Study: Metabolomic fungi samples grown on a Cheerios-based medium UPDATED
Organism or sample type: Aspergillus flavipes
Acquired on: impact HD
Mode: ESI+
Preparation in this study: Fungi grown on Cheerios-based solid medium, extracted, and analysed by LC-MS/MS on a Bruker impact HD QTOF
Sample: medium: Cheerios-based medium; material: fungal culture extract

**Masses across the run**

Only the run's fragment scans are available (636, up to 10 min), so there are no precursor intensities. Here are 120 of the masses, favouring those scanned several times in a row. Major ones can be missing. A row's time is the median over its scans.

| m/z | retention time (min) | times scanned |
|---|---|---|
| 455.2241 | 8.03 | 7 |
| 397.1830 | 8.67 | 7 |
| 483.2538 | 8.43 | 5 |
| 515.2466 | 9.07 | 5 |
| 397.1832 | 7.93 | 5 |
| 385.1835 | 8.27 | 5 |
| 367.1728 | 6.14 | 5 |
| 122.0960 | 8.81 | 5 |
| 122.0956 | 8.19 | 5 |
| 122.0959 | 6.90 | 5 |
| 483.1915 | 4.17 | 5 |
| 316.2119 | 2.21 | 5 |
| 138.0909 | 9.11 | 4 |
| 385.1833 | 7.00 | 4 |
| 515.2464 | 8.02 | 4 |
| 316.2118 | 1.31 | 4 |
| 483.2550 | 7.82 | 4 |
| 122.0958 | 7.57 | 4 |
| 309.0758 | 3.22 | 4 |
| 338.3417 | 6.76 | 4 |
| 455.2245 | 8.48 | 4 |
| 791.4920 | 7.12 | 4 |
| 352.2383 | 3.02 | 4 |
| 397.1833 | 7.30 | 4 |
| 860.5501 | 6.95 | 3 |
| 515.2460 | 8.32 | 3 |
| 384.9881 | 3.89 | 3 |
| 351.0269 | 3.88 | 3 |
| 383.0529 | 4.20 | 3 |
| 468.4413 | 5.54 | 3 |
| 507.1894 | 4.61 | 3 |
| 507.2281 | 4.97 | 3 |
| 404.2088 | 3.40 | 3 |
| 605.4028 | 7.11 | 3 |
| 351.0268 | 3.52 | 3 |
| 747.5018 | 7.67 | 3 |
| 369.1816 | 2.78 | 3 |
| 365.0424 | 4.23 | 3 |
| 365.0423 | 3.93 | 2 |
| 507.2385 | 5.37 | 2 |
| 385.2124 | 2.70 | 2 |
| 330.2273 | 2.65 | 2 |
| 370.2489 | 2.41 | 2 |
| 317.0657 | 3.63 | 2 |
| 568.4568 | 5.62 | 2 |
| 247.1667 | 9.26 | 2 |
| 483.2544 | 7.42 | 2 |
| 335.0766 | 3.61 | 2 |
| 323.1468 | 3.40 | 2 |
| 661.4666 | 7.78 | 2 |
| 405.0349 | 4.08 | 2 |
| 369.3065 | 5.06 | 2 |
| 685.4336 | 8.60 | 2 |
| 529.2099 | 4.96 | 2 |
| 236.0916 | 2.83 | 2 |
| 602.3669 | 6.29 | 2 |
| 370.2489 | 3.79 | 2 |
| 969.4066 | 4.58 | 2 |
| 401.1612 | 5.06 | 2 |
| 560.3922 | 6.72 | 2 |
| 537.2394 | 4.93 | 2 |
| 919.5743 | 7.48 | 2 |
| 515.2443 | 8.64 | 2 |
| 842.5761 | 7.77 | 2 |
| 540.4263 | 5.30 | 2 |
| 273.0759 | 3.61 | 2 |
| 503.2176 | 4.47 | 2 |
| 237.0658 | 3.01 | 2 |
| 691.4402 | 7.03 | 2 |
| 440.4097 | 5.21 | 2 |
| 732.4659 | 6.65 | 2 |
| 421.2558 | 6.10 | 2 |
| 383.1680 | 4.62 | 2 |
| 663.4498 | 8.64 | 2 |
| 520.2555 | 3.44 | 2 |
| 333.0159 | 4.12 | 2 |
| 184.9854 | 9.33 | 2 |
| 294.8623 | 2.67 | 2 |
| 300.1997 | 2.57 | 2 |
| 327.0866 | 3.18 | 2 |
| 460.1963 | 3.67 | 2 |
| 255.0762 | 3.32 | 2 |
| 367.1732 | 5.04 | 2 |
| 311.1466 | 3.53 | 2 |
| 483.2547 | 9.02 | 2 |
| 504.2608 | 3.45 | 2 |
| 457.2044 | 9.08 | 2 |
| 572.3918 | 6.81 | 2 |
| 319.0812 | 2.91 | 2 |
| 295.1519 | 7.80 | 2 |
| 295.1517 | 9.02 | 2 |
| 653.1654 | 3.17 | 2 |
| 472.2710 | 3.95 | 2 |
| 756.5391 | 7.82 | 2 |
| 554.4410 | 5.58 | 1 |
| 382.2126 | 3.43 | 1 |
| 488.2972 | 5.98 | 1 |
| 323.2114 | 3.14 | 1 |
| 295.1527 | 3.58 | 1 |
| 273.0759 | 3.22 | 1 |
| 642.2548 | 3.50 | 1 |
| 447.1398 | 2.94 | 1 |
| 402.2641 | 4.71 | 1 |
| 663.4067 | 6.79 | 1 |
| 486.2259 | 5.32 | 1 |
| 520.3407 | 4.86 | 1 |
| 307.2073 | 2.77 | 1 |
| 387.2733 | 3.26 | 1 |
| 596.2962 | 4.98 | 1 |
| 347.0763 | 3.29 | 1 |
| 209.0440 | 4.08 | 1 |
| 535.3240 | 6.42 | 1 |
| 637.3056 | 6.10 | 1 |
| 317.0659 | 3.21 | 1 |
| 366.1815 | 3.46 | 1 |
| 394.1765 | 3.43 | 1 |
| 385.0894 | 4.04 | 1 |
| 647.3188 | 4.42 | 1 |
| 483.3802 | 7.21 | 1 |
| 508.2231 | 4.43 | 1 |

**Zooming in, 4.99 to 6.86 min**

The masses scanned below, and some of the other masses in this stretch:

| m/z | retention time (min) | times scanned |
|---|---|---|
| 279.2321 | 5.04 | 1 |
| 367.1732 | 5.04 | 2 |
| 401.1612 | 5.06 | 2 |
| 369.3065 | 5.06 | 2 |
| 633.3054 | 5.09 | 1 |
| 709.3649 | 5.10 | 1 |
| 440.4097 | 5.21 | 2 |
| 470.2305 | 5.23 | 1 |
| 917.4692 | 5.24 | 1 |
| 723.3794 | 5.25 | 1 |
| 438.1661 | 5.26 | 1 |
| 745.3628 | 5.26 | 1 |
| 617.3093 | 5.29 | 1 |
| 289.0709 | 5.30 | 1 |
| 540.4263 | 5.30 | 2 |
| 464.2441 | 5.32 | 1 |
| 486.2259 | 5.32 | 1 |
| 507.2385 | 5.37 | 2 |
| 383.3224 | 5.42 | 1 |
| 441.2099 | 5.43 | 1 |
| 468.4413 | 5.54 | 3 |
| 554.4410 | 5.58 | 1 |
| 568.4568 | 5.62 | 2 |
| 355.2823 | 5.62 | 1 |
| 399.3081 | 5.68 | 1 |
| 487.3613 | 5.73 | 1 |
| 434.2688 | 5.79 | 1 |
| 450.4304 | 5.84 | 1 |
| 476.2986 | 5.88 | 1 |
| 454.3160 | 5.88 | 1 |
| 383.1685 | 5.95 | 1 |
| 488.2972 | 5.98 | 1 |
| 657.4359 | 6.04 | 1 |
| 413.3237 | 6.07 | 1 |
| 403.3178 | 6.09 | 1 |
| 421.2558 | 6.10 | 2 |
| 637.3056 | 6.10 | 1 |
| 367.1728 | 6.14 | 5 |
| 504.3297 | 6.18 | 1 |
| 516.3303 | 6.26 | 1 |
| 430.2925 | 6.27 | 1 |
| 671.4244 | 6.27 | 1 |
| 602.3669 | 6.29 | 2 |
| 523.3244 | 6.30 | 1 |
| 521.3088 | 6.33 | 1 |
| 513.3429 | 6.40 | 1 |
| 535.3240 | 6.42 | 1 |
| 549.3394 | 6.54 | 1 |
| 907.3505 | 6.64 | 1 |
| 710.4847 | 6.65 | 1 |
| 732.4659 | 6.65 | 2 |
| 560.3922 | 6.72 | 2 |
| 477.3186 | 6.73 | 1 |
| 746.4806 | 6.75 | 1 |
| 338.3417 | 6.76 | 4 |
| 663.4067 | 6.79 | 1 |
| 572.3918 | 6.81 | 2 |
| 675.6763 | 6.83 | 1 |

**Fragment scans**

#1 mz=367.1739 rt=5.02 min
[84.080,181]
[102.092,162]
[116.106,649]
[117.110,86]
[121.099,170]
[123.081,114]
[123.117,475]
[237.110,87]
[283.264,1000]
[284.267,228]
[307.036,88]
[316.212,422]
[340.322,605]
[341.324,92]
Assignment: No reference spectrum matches. No confident formula. By mass alone: 123.117 C9H15+.

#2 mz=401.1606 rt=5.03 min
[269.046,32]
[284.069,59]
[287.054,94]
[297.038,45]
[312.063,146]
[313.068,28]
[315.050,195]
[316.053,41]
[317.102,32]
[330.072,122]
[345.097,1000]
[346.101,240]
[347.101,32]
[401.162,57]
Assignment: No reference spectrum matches. Candidate ion formulas, none certain: C23H21N4O3+, score 0.11. Mass differences fit C4H8 to 345.097.

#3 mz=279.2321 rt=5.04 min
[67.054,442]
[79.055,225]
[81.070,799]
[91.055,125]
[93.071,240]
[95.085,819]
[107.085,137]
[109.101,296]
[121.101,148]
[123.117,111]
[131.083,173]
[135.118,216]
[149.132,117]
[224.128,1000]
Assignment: The ion is C18H31O2+.

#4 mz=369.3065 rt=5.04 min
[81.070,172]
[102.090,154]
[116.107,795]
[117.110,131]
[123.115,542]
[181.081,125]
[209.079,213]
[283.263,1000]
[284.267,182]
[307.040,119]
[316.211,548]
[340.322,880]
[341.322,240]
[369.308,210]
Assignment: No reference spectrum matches. No confident formula. By mass alone: 116.107 C6H14NO+, 81.070 C6H9+.

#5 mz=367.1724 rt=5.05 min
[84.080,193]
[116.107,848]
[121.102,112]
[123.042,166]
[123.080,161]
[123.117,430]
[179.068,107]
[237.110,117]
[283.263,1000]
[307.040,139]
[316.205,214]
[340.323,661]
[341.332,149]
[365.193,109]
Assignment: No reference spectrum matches. No confident formula. By mass alone: 123.117 C9H15+, 123.080 C8H11O+, 116.107 C6H14NO+, 84.080 C5H10N+. Possible markers: 84.080 (lysine or pipecolate immonium).

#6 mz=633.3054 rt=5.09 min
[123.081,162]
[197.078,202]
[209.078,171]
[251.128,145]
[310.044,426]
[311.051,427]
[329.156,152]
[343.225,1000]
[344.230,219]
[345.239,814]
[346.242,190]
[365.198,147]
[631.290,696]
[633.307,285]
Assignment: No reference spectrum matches. No confident formula.

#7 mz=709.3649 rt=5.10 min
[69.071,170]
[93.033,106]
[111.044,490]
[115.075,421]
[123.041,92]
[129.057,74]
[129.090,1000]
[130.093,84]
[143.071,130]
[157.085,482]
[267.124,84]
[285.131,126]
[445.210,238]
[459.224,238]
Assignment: Ion formula probably C33H57O16+.

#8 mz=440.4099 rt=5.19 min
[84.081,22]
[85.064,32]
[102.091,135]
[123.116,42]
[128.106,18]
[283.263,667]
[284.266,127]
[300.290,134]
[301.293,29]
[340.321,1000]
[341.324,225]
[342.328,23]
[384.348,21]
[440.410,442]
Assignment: Ion C27H54NO3+, likely [M+H]+ of C27H53NO3; structure open.
Ranked candidates for C27H53NO3 [M+H]+: CCCCCCCCCCCCCCCC(=O)OCCN1C(C)(C)CC(O)CC1(C)C (in silico) (0.20); none of these (0.80)

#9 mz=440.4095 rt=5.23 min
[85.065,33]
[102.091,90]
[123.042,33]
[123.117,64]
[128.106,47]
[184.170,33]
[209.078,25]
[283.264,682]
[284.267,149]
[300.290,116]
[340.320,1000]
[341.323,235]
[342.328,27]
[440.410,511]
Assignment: Ion C27H54NO3+, likely [M+H]+ of C27H53NO3; structure open.
Ranked candidates for C27H53NO3 [M+H]+: CCCCCCCCCCCCCCCC(=O)OCCN1C(C)(C)CC(O)CC1(C)C (in silico) (0.21); none of these (0.79)

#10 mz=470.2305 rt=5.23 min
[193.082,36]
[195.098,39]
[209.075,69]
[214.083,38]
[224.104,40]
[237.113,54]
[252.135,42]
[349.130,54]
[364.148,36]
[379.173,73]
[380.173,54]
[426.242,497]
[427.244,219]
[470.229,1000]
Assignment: The ion is C28H33NNaO4+. Another ion of the same compound would help confirm this.

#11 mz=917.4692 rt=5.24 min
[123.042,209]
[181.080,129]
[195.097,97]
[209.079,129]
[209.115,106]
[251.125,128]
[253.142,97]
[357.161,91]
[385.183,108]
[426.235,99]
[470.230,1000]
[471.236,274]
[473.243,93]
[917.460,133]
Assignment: Ion formula probably C56H66N2NaO8+. Another ion of the same compound would help confirm this.

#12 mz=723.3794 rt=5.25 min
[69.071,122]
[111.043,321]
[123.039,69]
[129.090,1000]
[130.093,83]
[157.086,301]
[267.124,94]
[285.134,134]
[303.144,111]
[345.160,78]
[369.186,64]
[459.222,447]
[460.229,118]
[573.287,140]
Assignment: Ion C34H59O16+, likely [M+H]+ of C34H58O16; structure open. Class: Peptidomimetics.

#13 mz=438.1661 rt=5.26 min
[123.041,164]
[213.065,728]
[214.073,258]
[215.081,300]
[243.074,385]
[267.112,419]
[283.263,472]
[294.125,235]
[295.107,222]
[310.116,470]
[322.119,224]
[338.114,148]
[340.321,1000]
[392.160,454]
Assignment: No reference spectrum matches. No confident formula. Mass differences fit CH2O2 to 392.160.

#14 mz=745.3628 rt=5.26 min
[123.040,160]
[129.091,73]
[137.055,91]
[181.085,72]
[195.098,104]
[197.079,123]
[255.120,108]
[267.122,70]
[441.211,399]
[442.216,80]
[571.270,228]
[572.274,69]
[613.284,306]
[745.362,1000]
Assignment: Elutes with scan 12, and together they fit one molecule, C34H58O16, as [M+H]+ there and [M+Na]+ here. That would make the ion C34H58NaO16+.

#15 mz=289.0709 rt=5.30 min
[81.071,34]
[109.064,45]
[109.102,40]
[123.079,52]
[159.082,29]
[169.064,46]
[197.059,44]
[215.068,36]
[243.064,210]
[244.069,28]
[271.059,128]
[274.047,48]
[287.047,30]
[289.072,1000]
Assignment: The ion is C15H13O6+.

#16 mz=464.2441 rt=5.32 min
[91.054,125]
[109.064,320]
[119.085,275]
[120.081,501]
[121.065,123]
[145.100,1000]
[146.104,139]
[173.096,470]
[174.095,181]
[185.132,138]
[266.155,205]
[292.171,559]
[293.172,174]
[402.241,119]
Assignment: The ion is C28H34NO5+.
Ranked candidates for C28H33NO5 [M+H]+: Arundisin F, CC1=CCOC(=O)OC23C(=O)NC(Cc4ccccc4)C2C(C)C(C)=CC3C=CCC(C)C1=O (0.25); CC1=CCC(=O)OC23C(=O)NC(Cc4ccccc4)C2C(C)C2(C)OC2C3C=CCC(C)C1=O (0.05); none of these (0.70)

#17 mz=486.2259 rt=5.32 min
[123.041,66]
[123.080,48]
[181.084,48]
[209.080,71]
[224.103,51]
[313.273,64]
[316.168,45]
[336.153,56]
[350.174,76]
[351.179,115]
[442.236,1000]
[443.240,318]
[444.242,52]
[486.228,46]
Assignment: The ion is C28H33NNaO5+. Another ion of the same compound would help confirm this.

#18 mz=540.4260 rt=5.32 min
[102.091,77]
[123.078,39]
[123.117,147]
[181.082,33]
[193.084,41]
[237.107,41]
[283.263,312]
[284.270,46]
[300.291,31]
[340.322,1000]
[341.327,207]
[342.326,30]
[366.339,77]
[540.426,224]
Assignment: The ion is C31H58NO6+.

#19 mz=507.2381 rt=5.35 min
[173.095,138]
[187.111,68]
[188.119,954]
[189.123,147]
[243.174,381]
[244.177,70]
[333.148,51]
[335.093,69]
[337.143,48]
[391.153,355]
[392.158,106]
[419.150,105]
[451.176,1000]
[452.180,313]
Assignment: Ion formula probably C30H35O7+.
Ranked candidates for C30H34O7 [M+H]+: C=CC(C)(C)c1cc(CC2(C(=O)OC)OC(=O)C(OC)=C2c2ccc(O)cc2)cc(CC=C(C)C)c1O (0.10); Petalostemumol G, CC(C)=CCc1cc(O)c(O)c(CC=C(C)C)c1-c1oc2c(CC=C(C)C)c(O)cc(O)c2c(=O)c1O (0.05); none of these (0.85)

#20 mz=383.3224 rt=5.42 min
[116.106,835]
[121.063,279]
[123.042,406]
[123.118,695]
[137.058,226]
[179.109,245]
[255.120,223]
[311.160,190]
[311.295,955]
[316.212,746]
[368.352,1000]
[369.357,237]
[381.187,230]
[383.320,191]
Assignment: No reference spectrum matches. No confident formula. By mass alone: 116.106 C6H14NO+.

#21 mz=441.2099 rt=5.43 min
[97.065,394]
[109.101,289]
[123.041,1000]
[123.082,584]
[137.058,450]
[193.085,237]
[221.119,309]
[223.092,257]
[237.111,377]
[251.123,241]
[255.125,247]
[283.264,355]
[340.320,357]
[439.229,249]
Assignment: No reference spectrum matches. No confident formula. By mass alone: 109.101 C8H13+, 97.065 C6H9O+.

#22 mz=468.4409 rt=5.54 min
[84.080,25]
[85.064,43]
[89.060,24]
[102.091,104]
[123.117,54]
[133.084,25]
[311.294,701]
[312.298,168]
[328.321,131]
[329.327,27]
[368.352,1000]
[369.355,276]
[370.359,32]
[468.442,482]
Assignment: Tentatively CCCCCCCCCCCCCCCCCC(=O)OCCN1C(C)(C)CC(O)CC1(C)C or a related isomer (C29H57NO3, [M+H]+). Class: Fatty Acyls.

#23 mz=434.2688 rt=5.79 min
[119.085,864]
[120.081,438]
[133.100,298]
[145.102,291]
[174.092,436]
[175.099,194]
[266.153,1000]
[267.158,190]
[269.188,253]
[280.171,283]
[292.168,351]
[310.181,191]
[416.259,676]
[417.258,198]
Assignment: Ion formula probably C28H36NO3+.

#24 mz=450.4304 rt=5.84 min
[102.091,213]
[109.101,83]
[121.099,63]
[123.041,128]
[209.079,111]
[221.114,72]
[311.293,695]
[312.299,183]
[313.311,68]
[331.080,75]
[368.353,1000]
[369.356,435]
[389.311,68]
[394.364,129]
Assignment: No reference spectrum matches. No confident formula. By mass alone: 109.101 C8H13+, 102.091 C5H12NO+.

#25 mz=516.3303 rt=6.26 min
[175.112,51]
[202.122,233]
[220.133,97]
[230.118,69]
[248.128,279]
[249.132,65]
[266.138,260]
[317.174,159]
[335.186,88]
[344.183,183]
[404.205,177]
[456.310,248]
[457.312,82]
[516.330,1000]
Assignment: Ion C28H47NNaO6+, likely [M+Na]+ of C28H47NO6; structure open.

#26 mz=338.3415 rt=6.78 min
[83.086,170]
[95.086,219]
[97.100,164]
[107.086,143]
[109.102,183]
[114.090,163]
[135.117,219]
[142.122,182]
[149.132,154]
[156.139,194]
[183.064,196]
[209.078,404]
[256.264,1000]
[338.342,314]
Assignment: The ion is C22H44NO+.

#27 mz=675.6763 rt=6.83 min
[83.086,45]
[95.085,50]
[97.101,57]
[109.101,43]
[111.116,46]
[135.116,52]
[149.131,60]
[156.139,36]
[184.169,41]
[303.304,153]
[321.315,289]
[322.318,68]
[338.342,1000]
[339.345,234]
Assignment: The ion is C44H87N2O2+.

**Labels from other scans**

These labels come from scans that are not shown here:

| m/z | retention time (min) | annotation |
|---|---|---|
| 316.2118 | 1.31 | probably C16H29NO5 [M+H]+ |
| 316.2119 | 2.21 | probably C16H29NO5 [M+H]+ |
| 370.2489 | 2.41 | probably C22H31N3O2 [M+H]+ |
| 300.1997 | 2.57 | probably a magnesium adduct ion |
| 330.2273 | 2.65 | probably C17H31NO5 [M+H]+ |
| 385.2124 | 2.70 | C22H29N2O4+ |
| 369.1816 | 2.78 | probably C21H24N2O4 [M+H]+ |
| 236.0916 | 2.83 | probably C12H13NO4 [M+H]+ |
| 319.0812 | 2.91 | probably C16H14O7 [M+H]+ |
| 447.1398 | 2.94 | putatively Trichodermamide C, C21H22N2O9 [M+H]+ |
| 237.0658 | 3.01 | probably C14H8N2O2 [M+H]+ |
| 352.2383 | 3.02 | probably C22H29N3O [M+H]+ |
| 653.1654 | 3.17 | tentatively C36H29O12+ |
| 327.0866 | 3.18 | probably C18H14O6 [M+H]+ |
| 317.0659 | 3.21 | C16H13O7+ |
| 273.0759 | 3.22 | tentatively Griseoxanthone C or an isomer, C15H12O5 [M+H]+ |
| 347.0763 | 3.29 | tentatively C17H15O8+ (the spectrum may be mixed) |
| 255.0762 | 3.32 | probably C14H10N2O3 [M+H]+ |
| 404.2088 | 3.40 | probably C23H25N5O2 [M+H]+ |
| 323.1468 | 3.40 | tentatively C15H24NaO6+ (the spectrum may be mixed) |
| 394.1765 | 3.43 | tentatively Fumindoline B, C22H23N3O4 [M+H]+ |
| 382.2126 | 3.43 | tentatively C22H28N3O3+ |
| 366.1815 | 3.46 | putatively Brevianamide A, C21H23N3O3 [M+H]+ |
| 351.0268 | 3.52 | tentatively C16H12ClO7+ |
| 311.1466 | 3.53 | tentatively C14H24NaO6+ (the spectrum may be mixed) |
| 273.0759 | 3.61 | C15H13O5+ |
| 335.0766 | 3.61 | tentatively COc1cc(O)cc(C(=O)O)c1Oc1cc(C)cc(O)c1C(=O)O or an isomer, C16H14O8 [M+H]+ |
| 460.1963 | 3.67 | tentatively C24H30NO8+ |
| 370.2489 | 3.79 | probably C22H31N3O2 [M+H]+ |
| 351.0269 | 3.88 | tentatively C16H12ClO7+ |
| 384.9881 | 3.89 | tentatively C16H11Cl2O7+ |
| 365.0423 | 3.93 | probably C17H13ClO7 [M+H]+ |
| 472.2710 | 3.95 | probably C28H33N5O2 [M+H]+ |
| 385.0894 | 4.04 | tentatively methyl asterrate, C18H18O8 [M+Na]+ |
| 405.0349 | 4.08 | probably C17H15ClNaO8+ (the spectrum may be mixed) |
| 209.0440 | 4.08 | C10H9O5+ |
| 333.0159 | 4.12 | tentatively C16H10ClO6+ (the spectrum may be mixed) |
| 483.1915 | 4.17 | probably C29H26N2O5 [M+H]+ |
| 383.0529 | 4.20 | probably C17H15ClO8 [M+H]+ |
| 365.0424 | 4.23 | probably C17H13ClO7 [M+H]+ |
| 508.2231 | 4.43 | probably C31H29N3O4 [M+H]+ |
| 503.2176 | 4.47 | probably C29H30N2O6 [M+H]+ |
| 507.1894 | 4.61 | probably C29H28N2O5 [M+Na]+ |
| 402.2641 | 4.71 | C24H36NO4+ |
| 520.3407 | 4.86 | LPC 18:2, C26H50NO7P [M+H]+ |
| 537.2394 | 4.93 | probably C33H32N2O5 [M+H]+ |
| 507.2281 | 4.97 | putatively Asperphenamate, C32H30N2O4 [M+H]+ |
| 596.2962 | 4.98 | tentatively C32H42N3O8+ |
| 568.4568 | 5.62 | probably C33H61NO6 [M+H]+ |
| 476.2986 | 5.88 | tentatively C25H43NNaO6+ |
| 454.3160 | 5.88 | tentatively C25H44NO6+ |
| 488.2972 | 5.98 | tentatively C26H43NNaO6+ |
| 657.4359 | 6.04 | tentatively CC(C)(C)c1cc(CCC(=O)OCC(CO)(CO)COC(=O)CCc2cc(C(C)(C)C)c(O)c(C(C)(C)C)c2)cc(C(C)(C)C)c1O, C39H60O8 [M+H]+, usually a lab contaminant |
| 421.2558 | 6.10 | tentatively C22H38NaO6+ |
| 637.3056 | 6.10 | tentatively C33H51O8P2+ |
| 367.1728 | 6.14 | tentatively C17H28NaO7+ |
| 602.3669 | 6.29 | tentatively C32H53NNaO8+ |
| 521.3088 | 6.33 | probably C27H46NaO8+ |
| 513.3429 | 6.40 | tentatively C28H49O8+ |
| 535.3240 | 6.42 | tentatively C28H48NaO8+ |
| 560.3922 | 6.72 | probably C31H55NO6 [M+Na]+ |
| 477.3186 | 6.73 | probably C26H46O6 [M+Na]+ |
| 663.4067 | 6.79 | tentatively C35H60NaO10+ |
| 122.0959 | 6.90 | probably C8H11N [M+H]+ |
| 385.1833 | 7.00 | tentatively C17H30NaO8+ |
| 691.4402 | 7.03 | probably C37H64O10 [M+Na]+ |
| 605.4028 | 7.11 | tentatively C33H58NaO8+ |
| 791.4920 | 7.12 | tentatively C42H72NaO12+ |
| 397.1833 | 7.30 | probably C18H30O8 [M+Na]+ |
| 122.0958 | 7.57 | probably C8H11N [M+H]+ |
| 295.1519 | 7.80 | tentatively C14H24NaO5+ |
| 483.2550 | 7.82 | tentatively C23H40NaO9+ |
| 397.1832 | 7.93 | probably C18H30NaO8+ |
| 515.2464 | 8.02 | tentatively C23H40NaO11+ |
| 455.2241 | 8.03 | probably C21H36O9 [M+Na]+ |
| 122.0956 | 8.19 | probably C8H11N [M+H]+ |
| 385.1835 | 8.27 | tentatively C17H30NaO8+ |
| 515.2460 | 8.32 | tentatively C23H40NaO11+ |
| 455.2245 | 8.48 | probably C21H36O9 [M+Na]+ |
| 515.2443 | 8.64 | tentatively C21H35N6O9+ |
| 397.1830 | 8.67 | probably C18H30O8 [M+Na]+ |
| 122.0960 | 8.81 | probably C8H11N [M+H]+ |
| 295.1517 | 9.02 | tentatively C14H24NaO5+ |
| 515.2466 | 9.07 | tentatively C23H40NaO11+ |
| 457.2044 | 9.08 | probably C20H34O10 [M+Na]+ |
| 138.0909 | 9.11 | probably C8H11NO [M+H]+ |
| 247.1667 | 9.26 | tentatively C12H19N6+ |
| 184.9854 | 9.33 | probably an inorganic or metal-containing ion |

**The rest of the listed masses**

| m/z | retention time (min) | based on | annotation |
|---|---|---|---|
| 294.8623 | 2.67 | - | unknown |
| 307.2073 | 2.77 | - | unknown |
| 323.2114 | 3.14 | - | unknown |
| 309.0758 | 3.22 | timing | probably [M+H-H2O]+ of the molecule that gives 327.0866 (C18H14O6) |
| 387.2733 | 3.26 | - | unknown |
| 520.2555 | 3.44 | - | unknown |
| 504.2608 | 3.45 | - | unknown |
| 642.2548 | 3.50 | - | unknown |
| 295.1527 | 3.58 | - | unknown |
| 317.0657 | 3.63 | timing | probably [M+H-H2O]+ of the molecule that gives 335.0766 (tentatively COc1cc(O)cc(C(=O)O)c1Oc1cc(C)cc(O)c1C(=O)O or an isomer) |
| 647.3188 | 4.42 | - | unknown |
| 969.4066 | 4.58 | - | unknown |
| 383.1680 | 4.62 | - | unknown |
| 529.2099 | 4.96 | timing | probably [M+Na]+ of the molecule that gives 507.2281 (putatively Asperphenamate) |
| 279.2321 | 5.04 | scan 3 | C18H31O2+ |
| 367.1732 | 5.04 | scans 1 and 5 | unknown |
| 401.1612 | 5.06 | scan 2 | unknown |
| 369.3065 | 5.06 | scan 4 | unknown |
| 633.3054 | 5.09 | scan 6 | unknown |
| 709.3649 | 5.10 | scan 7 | tentatively C33H57O16+ |
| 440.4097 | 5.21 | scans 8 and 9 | probably C27H53NO3 [M+H]+ |
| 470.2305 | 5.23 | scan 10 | probably C28H33NNaO4+ |
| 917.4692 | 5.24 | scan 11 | tentatively C56H66N2NaO8+ |
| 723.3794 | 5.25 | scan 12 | probably C34H58O16 [M+H]+ |
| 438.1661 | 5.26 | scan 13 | unknown |
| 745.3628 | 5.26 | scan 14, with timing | probably [M+Na]+ of the molecule that gives 723.3794 (C34H58O16) |
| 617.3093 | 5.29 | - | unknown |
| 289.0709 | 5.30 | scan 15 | C15H13O6+ |
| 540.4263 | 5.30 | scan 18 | probably C31H58NO6+ |
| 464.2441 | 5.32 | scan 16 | C28H34NO5+ |
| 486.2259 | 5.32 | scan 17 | probably C28H33NNaO5+ |
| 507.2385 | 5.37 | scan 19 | tentatively C30H35O7+ |
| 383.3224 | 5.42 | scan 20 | unknown |
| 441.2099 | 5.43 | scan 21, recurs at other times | unknown (perhaps background, or a peak's tail) |
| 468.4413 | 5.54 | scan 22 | tentatively CCCCCCCCCCCCCCCCCC(=O)OCCN1C(C)(C)CC(O)CC1(C)C or an isomer, C29H57NO3 [M+H]+, usually a lab contaminant |
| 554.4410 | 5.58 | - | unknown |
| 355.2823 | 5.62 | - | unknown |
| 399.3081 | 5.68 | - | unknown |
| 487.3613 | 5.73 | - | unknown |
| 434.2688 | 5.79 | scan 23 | tentatively C28H36NO3+ |
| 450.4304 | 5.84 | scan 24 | unknown |
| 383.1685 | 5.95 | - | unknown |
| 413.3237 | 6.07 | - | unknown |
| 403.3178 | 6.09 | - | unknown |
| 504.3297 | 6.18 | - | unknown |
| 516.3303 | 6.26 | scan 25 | probably C28H47NO6 [M+Na]+ |
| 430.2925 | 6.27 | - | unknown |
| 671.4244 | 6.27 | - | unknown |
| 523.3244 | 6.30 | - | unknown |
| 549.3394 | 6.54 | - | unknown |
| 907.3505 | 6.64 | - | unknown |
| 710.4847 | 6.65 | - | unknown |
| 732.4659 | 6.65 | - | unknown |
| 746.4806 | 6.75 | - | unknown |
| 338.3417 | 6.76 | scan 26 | C22H44NO+ |
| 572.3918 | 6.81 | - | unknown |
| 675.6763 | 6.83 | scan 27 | C44H87N2O2+ |
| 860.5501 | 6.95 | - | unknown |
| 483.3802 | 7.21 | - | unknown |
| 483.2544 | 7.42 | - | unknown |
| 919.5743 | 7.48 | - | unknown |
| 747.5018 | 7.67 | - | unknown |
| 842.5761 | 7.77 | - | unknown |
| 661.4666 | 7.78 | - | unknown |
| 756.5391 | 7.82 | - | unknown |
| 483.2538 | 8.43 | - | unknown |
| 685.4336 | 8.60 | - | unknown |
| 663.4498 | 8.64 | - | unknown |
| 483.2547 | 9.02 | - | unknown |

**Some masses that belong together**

- At 3.18 min, 2 masses probably come from one molecule, C18H14O6: 327.0866 [M+H]+ and 309.0758 [M+H-H2O]+.
- At 3.61 min, 2 masses probably come from one molecule, tentatively COc1cc(O)cc(C(=O)O)c1Oc1cc(C)cc(O)c1C(=O)O or an isomer (C16H14O8): 335.0766 [M+H]+ and 317.0657 [M+H-H2O]+.
- At 4.97 min, 2 masses probably come from one molecule, putatively Asperphenamate (C32H30N2O4): 507.2281 [M+H]+ and 529.2099 [M+Na]+.
- At 5.25 min, 2 masses probably come from one molecule, C34H58O16: 723.3794 [M+H]+ and 745.3628 [M+Na]+.